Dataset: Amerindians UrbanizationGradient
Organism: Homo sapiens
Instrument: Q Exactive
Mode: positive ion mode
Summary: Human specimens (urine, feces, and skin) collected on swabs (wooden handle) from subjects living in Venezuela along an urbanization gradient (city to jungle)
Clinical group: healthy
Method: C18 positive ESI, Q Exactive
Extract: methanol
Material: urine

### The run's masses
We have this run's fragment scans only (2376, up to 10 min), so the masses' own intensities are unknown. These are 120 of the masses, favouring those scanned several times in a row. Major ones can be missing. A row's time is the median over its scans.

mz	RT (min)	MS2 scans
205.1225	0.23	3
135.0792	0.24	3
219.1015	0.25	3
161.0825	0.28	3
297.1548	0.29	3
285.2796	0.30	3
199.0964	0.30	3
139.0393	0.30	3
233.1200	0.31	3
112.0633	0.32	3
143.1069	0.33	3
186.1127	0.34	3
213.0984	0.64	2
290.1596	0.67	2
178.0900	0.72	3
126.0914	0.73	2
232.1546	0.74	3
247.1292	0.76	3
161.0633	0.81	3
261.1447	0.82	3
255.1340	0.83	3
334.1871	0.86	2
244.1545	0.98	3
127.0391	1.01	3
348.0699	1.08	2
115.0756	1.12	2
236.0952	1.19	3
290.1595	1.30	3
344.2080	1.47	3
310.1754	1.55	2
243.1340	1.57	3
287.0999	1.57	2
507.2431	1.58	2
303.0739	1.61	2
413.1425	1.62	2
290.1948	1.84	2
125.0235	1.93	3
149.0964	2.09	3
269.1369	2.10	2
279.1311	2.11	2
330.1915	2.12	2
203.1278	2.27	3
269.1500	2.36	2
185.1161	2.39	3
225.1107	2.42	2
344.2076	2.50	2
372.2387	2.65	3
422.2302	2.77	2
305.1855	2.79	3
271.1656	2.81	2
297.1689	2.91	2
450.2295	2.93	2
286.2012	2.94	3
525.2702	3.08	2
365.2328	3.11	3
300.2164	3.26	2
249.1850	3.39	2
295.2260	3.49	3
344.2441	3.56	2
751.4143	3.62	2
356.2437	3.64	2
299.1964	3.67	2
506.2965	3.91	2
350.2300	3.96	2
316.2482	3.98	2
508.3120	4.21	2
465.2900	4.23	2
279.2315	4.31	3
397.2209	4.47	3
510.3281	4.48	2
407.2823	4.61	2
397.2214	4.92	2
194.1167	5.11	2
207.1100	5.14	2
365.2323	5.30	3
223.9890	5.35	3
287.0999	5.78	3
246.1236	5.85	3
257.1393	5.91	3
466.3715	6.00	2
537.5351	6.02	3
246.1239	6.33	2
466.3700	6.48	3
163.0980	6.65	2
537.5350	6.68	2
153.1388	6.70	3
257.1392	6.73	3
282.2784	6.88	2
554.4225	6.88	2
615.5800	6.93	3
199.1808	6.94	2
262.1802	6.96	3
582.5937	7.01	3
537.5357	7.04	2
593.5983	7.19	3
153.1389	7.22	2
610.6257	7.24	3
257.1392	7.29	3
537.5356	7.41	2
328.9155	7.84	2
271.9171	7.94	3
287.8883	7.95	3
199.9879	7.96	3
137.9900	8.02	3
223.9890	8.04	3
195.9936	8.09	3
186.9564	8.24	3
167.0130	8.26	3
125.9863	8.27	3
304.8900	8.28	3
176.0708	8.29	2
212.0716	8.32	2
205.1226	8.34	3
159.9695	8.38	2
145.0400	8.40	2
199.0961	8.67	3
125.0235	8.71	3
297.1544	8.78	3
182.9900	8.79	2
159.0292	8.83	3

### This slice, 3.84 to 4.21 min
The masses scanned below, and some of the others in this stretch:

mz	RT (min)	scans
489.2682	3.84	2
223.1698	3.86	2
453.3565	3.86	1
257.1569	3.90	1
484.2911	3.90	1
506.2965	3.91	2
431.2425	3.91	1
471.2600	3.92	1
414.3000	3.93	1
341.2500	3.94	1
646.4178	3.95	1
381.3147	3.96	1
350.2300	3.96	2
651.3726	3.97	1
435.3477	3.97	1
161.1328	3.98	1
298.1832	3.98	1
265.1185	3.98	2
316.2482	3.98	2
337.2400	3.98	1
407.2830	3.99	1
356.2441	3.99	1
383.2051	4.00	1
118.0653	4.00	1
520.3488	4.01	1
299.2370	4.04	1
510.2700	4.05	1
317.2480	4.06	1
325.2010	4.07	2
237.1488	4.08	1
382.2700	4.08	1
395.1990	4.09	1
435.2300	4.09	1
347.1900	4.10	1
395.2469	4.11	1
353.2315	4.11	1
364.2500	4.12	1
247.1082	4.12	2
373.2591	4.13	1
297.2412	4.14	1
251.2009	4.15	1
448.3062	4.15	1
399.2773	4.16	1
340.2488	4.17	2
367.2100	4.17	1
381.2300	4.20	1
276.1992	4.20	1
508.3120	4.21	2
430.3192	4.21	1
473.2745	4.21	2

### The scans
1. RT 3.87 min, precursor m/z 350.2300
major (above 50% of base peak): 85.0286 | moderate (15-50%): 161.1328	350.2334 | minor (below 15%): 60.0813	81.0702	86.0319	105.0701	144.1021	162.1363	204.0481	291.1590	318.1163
Ion formula probably C18H33NNaO4+. This ion alone may not settle the call.
Assigned peaks:
m/z 60.0813 C3H10N+
m/z 85.0286 C4H5O2+
m/z 161.1328 C12H17+
m/z 350.2334 C18H33NNaO4+ precursor

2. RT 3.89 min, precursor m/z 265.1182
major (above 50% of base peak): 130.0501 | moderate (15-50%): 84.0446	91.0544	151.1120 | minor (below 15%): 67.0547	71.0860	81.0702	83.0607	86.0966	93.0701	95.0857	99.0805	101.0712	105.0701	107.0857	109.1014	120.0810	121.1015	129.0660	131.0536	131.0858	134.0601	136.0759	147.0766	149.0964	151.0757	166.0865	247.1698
[M+H]+ of C13H16N2O4. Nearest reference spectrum Phenylacetylglutamine, NC(=O)CCC(NC(=O)Cc1ccccc1)C(=O)O; the fit is partial, so an isomer is as likely. Class: Organic acids and derivatives / Carboxylic acids and derivatives.
Assigned peaks:
m/z 83.0607 C4H7N2+
m/z 84.0446 C4H6NO+
m/z 91.0544 C7H7+
m/z 101.0712 C4H9N2O+
m/z 129.0660 C5H9N2O2+
m/z 130.0501 C5H8NO3+
m/z 136.0759 C8H10NO+
m/z 147.0766 C5H11N2O3+

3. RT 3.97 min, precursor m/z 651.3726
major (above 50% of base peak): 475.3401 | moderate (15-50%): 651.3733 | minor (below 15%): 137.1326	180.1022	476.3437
Likely formula C33H56O11 ([M+Na]+, ion C33H56NaO11+). Class: Steroids and steroid derivatives.
Structure candidates for C33H56O11 [M+Na]+, most likely first:
CC(CC(CC(C)(C)O)OC1OC(C(=O)O)C(O)C(O)C1O)C1CCC2C3C(O)CC4CC(O)CCC4(C)C3CC(O)C12C (0.10)
none of these (0.90)
Assigned peaks:
m/z 475.3401 C27H48NaO5+
m/z 651.3733 C33H56NaO11+ precursor

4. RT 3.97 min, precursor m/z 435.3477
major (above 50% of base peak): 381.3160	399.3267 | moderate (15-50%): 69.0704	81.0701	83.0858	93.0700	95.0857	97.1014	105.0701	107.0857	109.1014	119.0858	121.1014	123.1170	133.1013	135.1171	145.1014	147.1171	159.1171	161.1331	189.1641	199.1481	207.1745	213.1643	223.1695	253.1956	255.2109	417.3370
Ion formula C27H47O4+; adduct and structure open. Class: Steroids and steroid derivatives.
Assigned peaks:
m/z 69.0704 C5H9+
m/z 81.0701 C6H9+
m/z 83.0858 C6H11+
m/z 93.0700 C7H9+
m/z 95.0857 C7H11+
m/z 97.1014 C7H13+
m/z 105.0701 C8H9+
m/z 107.0857 C8H11+
m/z 109.1014 C8H13+
m/z 119.0858 C9H11+
m/z 121.1014 C9H13+
m/z 123.1170 C9H15+
m/z 133.1013 C10H13+
m/z 135.1171 C10H15+
m/z 145.1014 C11H13+
m/z 147.1171 C11H15+
m/z 159.1171 C12H15+
m/z 161.1331 C12H17+
m/z 189.1641 C14H21+
m/z 199.1481 C15H19+
m/z 207.1745 C14H23O+
m/z 213.1643 C16H21+
m/z 223.1695 C14H23O2+
m/z 381.3160 C27H41O+ (3 H2O lost)
m/z 399.3267 C27H43O2+ (2 H2O lost)
m/z 417.3370 C27H45O3+ (H2O lost)

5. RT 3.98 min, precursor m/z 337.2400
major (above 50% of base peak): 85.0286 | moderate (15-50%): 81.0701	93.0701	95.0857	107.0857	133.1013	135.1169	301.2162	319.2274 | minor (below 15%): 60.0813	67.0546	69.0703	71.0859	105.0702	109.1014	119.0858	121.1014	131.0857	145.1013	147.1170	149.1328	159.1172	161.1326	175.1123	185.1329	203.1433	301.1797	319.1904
Ion formula C20H33O4+; adduct and structure open.
Structure candidates for C20H34O5 [M+H-H2O]+, most likely first:
alprostadil, CCCCCC(O)C=CC1C(O)CC(=O)C1CCCCCCC(=O)O (0.22)
6-beta-Prostaglandin I1, CCCCCC(O)C=CC1C(O)CC2OC(CCCCC(=O)O)CC21 (0.04)
none of these (0.74)
Assigned peaks:
m/z 67.0546 C5H7+
m/z 69.0703 C5H9+
m/z 71.0859 C5H11+
m/z 81.0701 C6H9+
m/z 85.0286 C4H5O2+
m/z 93.0701 C7H9+
m/z 95.0857 C7H11+
m/z 105.0702 C8H9+
m/z 107.0857 C8H11+
m/z 109.1014 C8H13+
m/z 119.0858 C9H11+
m/z 121.1014 C9H13+
m/z 131.0857 C10H11+
m/z 133.1013 C10H13+
m/z 135.1169 C10H15+
m/z 145.1013 C11H13+
m/z 147.1170 C11H15+
m/z 149.1328 C11H17+
m/z 159.1172 C12H15+
m/z 161.1326 C12H17+
m/z 175.1123 C12H15O+
m/z 185.1329 C14H17+
m/z 203.1433 C14H19O+
m/z 301.2162 C20H29O2+ (2 H2O lost)
m/z 319.2274 C20H31O3+ (H2O lost)

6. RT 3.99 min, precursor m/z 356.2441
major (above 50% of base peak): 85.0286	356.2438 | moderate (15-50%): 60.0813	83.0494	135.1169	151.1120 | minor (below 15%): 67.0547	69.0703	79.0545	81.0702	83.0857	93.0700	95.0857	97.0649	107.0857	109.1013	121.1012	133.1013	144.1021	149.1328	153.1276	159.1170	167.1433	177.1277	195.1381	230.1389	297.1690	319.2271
acylcarnitine; CAR 12:2;O; C19H33NO5; [M+H]+.
Assigned peaks:
m/z 60.0813 C3H10N+
m/z 67.0547 C5H7+
m/z 69.0703 C5H9+
m/z 79.0545 C6H7+
m/z 81.0702 C6H9+
m/z 83.0494 C5H7O+
m/z 83.0857 C6H11+
m/z 85.0286 C4H5O2+
m/z 93.0700 C7H9+
m/z 95.0857 C7H11+
m/z 97.0649 C6H9O+
m/z 107.0857 C8H11+
m/z 109.1013 C8H13+
m/z 121.1012 C9H13+
m/z 133.1013 C10H13+
m/z 135.1169 C10H15+
m/z 144.1021 C7H14NO2+
m/z 149.1328 C11H17+
m/z 151.1120 C10H15O+
m/z 153.1276 C10H17O+
m/z 159.1170 C12H15+
m/z 167.1433 C11H19O+
m/z 177.1277 C12H17O+
m/z 195.1381 C12H19O2+
m/z 230.1389 C11H20NO4+
m/z 297.1690 C16H25O5+ (C3H9N lost)
m/z 356.2438 C19H34NO5+ precursor

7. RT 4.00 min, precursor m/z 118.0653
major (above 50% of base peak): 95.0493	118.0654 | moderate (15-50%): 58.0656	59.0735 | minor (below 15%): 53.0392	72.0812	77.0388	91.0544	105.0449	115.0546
Ion formula C8H8N+; adduct and structure open.

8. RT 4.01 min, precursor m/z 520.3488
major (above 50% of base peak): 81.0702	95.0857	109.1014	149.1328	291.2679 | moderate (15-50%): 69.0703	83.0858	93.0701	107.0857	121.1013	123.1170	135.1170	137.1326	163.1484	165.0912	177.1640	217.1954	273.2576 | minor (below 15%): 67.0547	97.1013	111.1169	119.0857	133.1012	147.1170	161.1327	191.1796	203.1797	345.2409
Formula candidates: C26H50NO9+ 0.76. Under C26H50NO9+: peaks explained: 291.2679 C20H35O+, 273.2576 C20H33+, 217.1954 C16H25+, 203.1797 C15H23+, 191.1796 C14H23+, 177.1640 C13H21+, 165.0912 C10H13O2+, 163.1484 C12H19+, 161.1327 C12H17+, 149.1328 C11H17+, 147.1170 C11H15+, 137.1326 C10H17+, 135.1170 C10H15+, 133.1012 C10H13+, 123.1170 C9H15+, 121.1013 C9H13+, 119.0857 C9H11+, 111.1169 C8H15+, 109.1014 C8H13+, 107.0857 C8H11+, 97.1013 C7H13+, 95.0857 C7H11+, 93.0701 C7H9+, 83.0858 C6H11+, 81.0702 C6H9+, 69.0703 C5H9+, 67.0547 C5H7+.

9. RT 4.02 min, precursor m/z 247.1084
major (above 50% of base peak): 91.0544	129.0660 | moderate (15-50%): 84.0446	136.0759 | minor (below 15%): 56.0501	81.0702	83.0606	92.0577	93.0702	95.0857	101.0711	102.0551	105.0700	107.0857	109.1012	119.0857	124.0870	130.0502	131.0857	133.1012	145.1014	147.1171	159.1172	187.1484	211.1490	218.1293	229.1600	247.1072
Tentative: Antineoplaston A10 (C13H14N2O3, [M+H]+), c1ccccc1CC(=O)NC1CCC(=O)NC1=O, or a close isomer. (Carboxylic acids and derivatives).
Assigned peaks:
m/z 56.0501 C3H6N+
m/z 83.0606 C4H7N2+
m/z 84.0446 C4H6NO+
m/z 91.0544 C7H7+
m/z 101.0711 C4H9N2O+
m/z 129.0660 C5H9N2O2+
m/z 136.0759 C8H10NO+
m/z 247.1072 C13H15N2O3+ precursor

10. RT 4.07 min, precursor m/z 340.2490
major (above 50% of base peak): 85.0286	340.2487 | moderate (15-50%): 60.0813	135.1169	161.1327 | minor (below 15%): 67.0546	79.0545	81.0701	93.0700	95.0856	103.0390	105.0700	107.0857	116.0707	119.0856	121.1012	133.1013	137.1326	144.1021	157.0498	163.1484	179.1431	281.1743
[M+H]+ of CAR 12:2, C19H33NO4 (rule-based lipid annotation). The chain is known only by its carbons and double bonds.
Assigned peaks:
m/z 60.0813 C3H10N+
m/z 81.0701 C6H9+
m/z 85.0286 C4H5O2+
m/z 93.0700 C7H9+
m/z 95.0856 C7H11+
m/z 119.0856 C9H11+
m/z 135.1169 C10H15+
m/z 144.1021 C7H14NO2+
m/z 161.1327 C12H17+
m/z 179.1431 C12H19O+
m/z 281.1743 C16H25O4+ (C3H9N lost)
m/z 340.2487 C19H34NO4+ precursor

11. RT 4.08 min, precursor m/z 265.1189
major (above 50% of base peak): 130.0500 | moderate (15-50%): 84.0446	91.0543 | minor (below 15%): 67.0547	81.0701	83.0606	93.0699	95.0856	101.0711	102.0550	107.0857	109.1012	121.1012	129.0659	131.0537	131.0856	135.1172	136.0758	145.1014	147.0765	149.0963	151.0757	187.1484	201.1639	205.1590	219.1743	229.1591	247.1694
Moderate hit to Phenylacetylglutamine, NC(=O)CCC(NC(=O)Cc1ccccc1)C(=O)O; C13H16N2O4 as [M+H]+. The formula is firmer than the structure.
Assigned peaks:
m/z 83.0606 C4H7N2+
m/z 84.0446 C4H6NO+
m/z 91.0543 C7H7+
m/z 101.0711 C4H9N2O+
m/z 102.0550 C4H8NO2+
m/z 129.0659 C5H9N2O2+
m/z 130.0500 C5H8NO3+
m/z 136.0758 C8H10NO+
m/z 147.0765 C5H11N2O3+

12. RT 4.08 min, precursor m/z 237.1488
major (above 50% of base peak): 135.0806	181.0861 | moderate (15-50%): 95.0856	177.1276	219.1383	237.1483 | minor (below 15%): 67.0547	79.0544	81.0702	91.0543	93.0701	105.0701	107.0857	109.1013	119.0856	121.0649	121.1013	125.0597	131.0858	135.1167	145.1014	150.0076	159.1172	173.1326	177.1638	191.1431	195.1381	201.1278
Ion formula C14H21O3+; adduct and structure open.
Assigned peaks:
m/z 67.0547 C5H7+
m/z 79.0544 C6H7+
m/z 81.0702 C6H9+
m/z 91.0543 C7H7+
m/z 93.0701 C7H9+
m/z 95.0856 C7H11+
m/z 105.0701 C8H9+
m/z 107.0857 C8H11+
m/z 109.1013 C8H13+
m/z 119.0856 C9H11+
m/z 121.0649 C8H9O+
m/z 121.1013 C9H13+
m/z 125.0597 C7H9O2+
m/z 131.0858 C10H11+
m/z 135.0806 C9H11O+
m/z 135.1167 C10H15+
m/z 145.1014 C11H13+ (C3H8O3 lost)
m/z 159.1172 C12H15+ (C2H6O3 lost)
m/z 173.1326 C13H17+ (CH2O2 + H2O lost)
m/z 177.1276 C12H17O+ (C2H4O2 lost)
m/z 181.0861 C10H13O3+ (C4H8 lost)
m/z 191.1431 C13H19O+ (CH2O2 lost)
m/z 195.1381 C12H19O2+ (C2H2O lost)
m/z 201.1278 C14H17O+ (2 H2O lost)
m/z 219.1383 C14H19O2+ (H2O lost)
m/z 237.1483 C14H21O3+ precursor

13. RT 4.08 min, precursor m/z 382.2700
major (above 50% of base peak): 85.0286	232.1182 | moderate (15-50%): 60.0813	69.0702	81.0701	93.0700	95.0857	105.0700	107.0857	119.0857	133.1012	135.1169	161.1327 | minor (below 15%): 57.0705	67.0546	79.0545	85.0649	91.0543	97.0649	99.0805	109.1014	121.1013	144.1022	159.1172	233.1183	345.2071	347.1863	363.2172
Small ions: 161.1327 C12H17+, 159.1172 C12H15+, 144.1022 C7H14NO2+, 135.1169 C10H15+, 133.1012 C10H13+, 121.1013 C9H13+, 119.0857 C9H11+, 109.1014 C8H13+, 107.0857 C8H11+, 105.0700 C8H9+, 99.0805 C6H11O+, 95.0857 C7H11+, 93.0700 C7H9+, 91.0543 C7H7+, 85.0649 C5H9O+, 85.0286 C4H5O2+, 81.0701 C6H9+, 79.0545 C6H7+, 69.0702 C5H9+, 67.0546 C5H7+, 60.0813 C3H10N+, 57.0705 C4H9+. Often a marker: 85.0286 (the acylcarnitine marker); isomers are possible.

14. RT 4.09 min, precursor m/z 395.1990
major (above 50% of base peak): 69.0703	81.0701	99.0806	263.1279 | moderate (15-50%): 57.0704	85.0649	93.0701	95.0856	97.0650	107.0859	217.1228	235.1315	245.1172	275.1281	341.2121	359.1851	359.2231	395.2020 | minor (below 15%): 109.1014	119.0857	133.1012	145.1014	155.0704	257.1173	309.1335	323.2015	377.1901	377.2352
Likely formula C23H26N2O4 ([M+H]+, ion C23H27N2O4+). This scan alone may not settle the call.
Assigned peaks:
m/z 57.0704 C4H9+
m/z 69.0703 C5H9+
m/z 81.0701 C6H9+
m/z 85.0649 C5H9O+
m/z 93.0701 C7H9+
m/z 95.0856 C7H11+
m/z 97.0650 C6H9O+
m/z 99.0806 C6H11O+
m/z 107.0859 C8H11+
m/z 109.1014 C8H13+
m/z 119.0857 C9H11+
m/z 133.1012 C10H13+
m/z 145.1014 C11H13+
m/z 155.0704 C8H11O3+
m/z 217.1228 C14H17O2+
m/z 245.1172 C15H17O3+
m/z 257.1173 C16H17O3+
m/z 263.1279 C15H19O4+
m/z 275.1281 C16H19O4+
m/z 323.2015 C22H27O2+ (CN2O2 lost)

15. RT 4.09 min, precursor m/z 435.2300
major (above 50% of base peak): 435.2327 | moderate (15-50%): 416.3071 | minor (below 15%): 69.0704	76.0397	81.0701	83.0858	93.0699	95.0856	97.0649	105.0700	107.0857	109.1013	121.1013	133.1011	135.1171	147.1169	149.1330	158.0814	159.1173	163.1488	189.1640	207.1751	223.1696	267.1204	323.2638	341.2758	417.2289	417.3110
Ion formula probably C26H36KO3+. This ion alone may not settle the call.
Assigned peaks:
m/z 69.0704 C5H9+
m/z 81.0701 C6H9+
m/z 83.0858 C6H11+
m/z 93.0699 C7H9+
m/z 95.0856 C7H11+
m/z 97.0649 C6H9O+
m/z 105.0700 C8H9+
m/z 107.0857 C8H11+
m/z 109.1013 C8H13+
m/z 121.1013 C9H13+
m/z 133.1011 C10H13+
m/z 135.1171 C10H15+
m/z 147.1169 C11H15+
m/z 149.1330 C11H17+
m/z 159.1173 C12H15+
m/z 163.1488 C12H19+
m/z 189.1640 C14H21+
m/z 207.1751 C14H23O+
m/z 223.1696 C14H23O2+
m/z 435.2327 C26H36KO3+ precursor

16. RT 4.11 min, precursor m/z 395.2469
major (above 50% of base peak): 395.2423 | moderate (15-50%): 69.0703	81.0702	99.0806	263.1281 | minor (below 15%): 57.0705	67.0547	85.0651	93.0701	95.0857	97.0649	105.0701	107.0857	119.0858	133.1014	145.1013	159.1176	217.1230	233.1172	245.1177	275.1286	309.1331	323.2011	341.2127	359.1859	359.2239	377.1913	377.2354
Losses from the precursor: H2O to 377.2354. Small ions: 159.1176 C12H15+, 145.1013 C11H13+, 133.1014 C10H13+, 119.0858 C9H11+, 107.0857 C8H11+, 105.0701 C8H9+, 99.0806 C6H11O+, 97.0649 C6H9O+, 95.0857 C7H11+, 93.0701 C7H9+, 85.0651 C5H9O+, 81.0702 C6H9+, 69.0703 C5H9+, 67.0547 C5H7+, 57.0705 C4H9+.

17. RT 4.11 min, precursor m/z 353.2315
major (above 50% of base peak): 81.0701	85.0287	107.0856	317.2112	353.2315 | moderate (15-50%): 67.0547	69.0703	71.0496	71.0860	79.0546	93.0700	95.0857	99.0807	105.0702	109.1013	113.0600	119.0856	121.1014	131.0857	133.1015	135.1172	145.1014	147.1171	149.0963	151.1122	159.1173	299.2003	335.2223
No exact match. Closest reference: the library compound, CC1CCC2(CO)C(C(=O)O)=CCCC2C1(C)CCC(CO)CCO ([M+H-H2O]+ 337.2373), shifted by +15.9949 (+O). Ion formula C20H33O5+. The scaffold is a hypothesis.
Assigned peaks:
m/z 67.0547 C5H7+
m/z 69.0703 C5H9+
m/z 71.0496 C4H7O+
m/z 79.0546 C6H7+
m/z 81.0701 C6H9+
m/z 93.0700 C7H9+
m/z 95.0857 C7H11+
m/z 99.0807 C6H11O+
m/z 105.0702 C8H9+
m/z 107.0856 C8H11+
m/z 109.1013 C8H13+
m/z 113.0600 C6H9O2+
m/z 119.0856 C9H11+
m/z 121.1014 C9H13+
m/z 131.0857 C10H11+
m/z 133.1015 C10H13+
m/z 135.1172 C10H15+
m/z 145.1014 C11H13+
m/z 147.1171 C11H15+
m/z 149.0963 C10H13O+
m/z 151.1122 C10H15O+
m/z 159.1173 C12H15+
m/z 299.2003 C20H27O2+ (3 H2O lost)
m/z 317.2112 C20H29O3+ (2 H2O lost)
m/z 353.2315 C20H33O5+ precursor

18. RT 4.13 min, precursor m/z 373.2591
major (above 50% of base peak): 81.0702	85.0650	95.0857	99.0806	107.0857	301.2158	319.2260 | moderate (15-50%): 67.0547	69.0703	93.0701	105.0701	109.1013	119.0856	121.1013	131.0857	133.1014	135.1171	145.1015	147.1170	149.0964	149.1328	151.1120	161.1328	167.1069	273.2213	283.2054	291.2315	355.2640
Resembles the [M+H]+ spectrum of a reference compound (CC1CCC2(CO)C(C(=O)O)=CCCC2C1(C)CCC(CO)CCO, m/z 355.2479); the precursor differs by +H2O. That gives C20H37O6+. The formula is firmer than the structure.
Assigned peaks:
m/z 67.0547 C5H7+
m/z 69.0703 C5H9+
m/z 81.0702 C6H9+
m/z 85.0650 C5H9O+
m/z 93.0701 C7H9+
m/z 95.0857 C7H11+
m/z 99.0806 C6H11O+
m/z 105.0701 C8H9+
m/z 107.0857 C8H11+
m/z 109.1013 C8H13+
m/z 119.0856 C9H11+
m/z 121.1013 C9H13+
m/z 131.0857 C10H11+
m/z 133.1014 C10H13+
m/z 135.1171 C10H15+
m/z 145.1015 C11H13+
m/z 147.1170 C11H15+
m/z 149.0964 C10H13O+
m/z 149.1328 C11H17+
m/z 151.1120 C10H15O+
m/z 161.1328 C12H17+
m/z 273.2213 C19H29O+
m/z 283.2054 C20H27O+
m/z 291.2315 C19H31O2+
m/z 301.2158 C20H29O2+
m/z 319.2260 C20H31O3+ (3 H2O lost)

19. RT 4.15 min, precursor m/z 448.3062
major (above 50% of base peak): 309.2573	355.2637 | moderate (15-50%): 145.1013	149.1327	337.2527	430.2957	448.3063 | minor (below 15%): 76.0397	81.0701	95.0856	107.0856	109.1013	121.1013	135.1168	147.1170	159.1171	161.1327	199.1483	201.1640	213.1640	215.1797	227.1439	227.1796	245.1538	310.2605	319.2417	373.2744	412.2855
Ion formula C26H42NO5+; adduct and structure open. Class: Steroids and steroid derivatives.
Assigned peaks:
m/z 76.0397 C2H6NO2+
m/z 81.0701 C6H9+
m/z 95.0856 C7H11+
m/z 107.0856 C8H11+
m/z 109.1013 C8H13+
m/z 121.1013 C9H13+
m/z 135.1168 C10H15+
m/z 145.1013 C11H13+
m/z 147.1170 C11H15+
m/z 149.1327 C11H17+
m/z 159.1171 C12H15+
m/z 161.1327 C12H17+
m/z 199.1483 C15H19+
m/z 201.1640 C15H21+
m/z 213.1640 C16H21+
m/z 215.1797 C16H23+
m/z 227.1439 C16H19O+
m/z 227.1796 C17H23+
m/z 245.1538 C16H21O2+
m/z 309.2573 C23H33+
m/z 319.2417 C24H31+
m/z 337.2527 C24H33O+
m/z 355.2637 C24H35O2+ (C2H7NO3 lost)
m/z 373.2744 C24H37O3+ (C2H5NO2 lost)
m/z 412.2855 C26H38NO3+ (2 H2O lost)
m/z 430.2957 C26H40NO4+ (H2O lost)
m/z 448.3063 C26H42NO5+ precursor

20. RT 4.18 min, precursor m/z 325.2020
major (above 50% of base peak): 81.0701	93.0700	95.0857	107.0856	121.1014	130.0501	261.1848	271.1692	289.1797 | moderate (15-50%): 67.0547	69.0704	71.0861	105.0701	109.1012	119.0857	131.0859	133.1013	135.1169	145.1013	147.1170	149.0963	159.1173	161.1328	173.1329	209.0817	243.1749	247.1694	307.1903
Ion formula C18H29O5+; adduct and structure open.
Assigned peaks:
m/z 67.0547 C5H7+
m/z 69.0704 C5H9+
m/z 71.0861 C5H11+
m/z 81.0701 C6H9+
m/z 93.0700 C7H9+
m/z 95.0857 C7H11+
m/z 105.0701 C8H9+
m/z 107.0856 C8H11+
m/z 109.1012 C8H13+
m/z 119.0857 C9H11+
m/z 121.1014 C9H13+
m/z 131.0859 C10H11+
m/z 133.1013 C10H13+
m/z 135.1169 C10H15+
m/z 145.1013 C11H13+
m/z 147.1170 C11H15+
m/z 149.0963 C10H13O+
m/z 159.1173 C12H15+
m/z 161.1328 C12H17+
m/z 173.1329 C13H17+
m/z 209.0817 C11H13O4+
m/z 243.1749 C17H23O+
m/z 247.1694 C16H23O2+ (C2H6O3 lost)
m/z 261.1848 C17H25O2+ (CH2O2 + H2O lost)
m/z 271.1692 C18H23O2+ (3 H2O lost)
m/z 289.1797 C18H25O3+ (2 H2O lost)
m/z 307.1903 C18H27O4+ (H2O lost)

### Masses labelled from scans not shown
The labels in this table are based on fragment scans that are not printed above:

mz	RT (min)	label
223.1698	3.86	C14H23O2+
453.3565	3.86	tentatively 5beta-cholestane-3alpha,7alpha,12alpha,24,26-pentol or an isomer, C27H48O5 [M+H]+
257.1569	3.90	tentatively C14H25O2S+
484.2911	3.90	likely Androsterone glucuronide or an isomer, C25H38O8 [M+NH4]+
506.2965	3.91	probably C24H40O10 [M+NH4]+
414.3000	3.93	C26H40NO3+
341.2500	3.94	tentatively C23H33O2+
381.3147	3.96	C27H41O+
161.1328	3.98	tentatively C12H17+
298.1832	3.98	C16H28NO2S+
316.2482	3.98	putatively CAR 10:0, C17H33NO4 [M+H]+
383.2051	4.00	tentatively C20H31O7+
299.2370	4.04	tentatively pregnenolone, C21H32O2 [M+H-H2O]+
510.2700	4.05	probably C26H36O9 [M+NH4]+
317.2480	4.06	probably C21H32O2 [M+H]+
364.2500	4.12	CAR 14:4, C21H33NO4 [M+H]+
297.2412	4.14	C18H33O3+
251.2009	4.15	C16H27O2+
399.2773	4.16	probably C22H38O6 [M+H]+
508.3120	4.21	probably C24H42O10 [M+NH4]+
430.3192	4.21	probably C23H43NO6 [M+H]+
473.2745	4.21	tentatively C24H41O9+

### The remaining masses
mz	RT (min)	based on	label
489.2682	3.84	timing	probably [M+H]+ of the molecule that gives 506.2965 (C24H40O10)
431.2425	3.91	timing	probably [M+H-2H2O]+ of the molecule that gives 484.2911 (likely Androsterone glucuronide or an isomer)
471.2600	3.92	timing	probably [M+H-H2O]+ of the molecule that gives 506.2965 (C24H40O10)
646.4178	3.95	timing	probably [M+NH4]+ of the molecule that gives 651.3726 (C33H56O11)
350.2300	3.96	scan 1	tentatively C18H33NNaO4+
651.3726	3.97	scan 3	probably C33H56O11 [M+Na]+
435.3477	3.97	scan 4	C27H47O4+
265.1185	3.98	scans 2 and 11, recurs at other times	tentatively Phenylacetylglutamine or an isomer, C13H16N2O4 [M+H]+ (perhaps background, or a peak's tail)
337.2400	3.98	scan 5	C20H33O4+
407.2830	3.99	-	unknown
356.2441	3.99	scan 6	CAR 12:2;O, C19H33NO5 [M+H]+
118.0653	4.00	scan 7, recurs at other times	probably C8H8N+ (perhaps background, or a peak's tail)
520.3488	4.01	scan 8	unknown
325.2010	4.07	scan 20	C18H29O5+
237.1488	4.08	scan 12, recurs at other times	C14H21O3+ (perhaps background, or a peak's tail)
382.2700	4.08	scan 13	unknown
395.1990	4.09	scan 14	probably C23H26N2O4 [M+H]+
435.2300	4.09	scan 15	tentatively C26H36KO3+
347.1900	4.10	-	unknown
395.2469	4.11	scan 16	unknown
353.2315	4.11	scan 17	C20H33O5+
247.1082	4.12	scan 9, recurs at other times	tentatively Antineoplaston A10 or an isomer, C13H14N2O3 [M+H]+ (perhaps background, or a peak's tail)
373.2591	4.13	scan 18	C20H37O6+
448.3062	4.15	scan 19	C26H42NO5+
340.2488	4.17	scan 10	CAR 12:2, C19H33NO4 [M+H]+
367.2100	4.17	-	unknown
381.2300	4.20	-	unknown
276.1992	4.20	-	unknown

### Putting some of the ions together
- At 3.90 min, 2 masses probably come from one molecule, likely Androsterone glucuronide or an isomer (C25H38O8): 484.2911 [M+NH4]+ and 431.2425 [M+H-2H2O]+.
- At 3.91 min, 3 masses probably come from one molecule, C24H40O10: 506.2965 [M+NH4]+, 489.2682 [M+H]+ and 471.2600 [M+H-H2O]+.
- At 3.97 min, 2 masses probably come from one molecule, C33H56O11: 651.3726 [M+Na]+ and 646.4178 [M+NH4]+.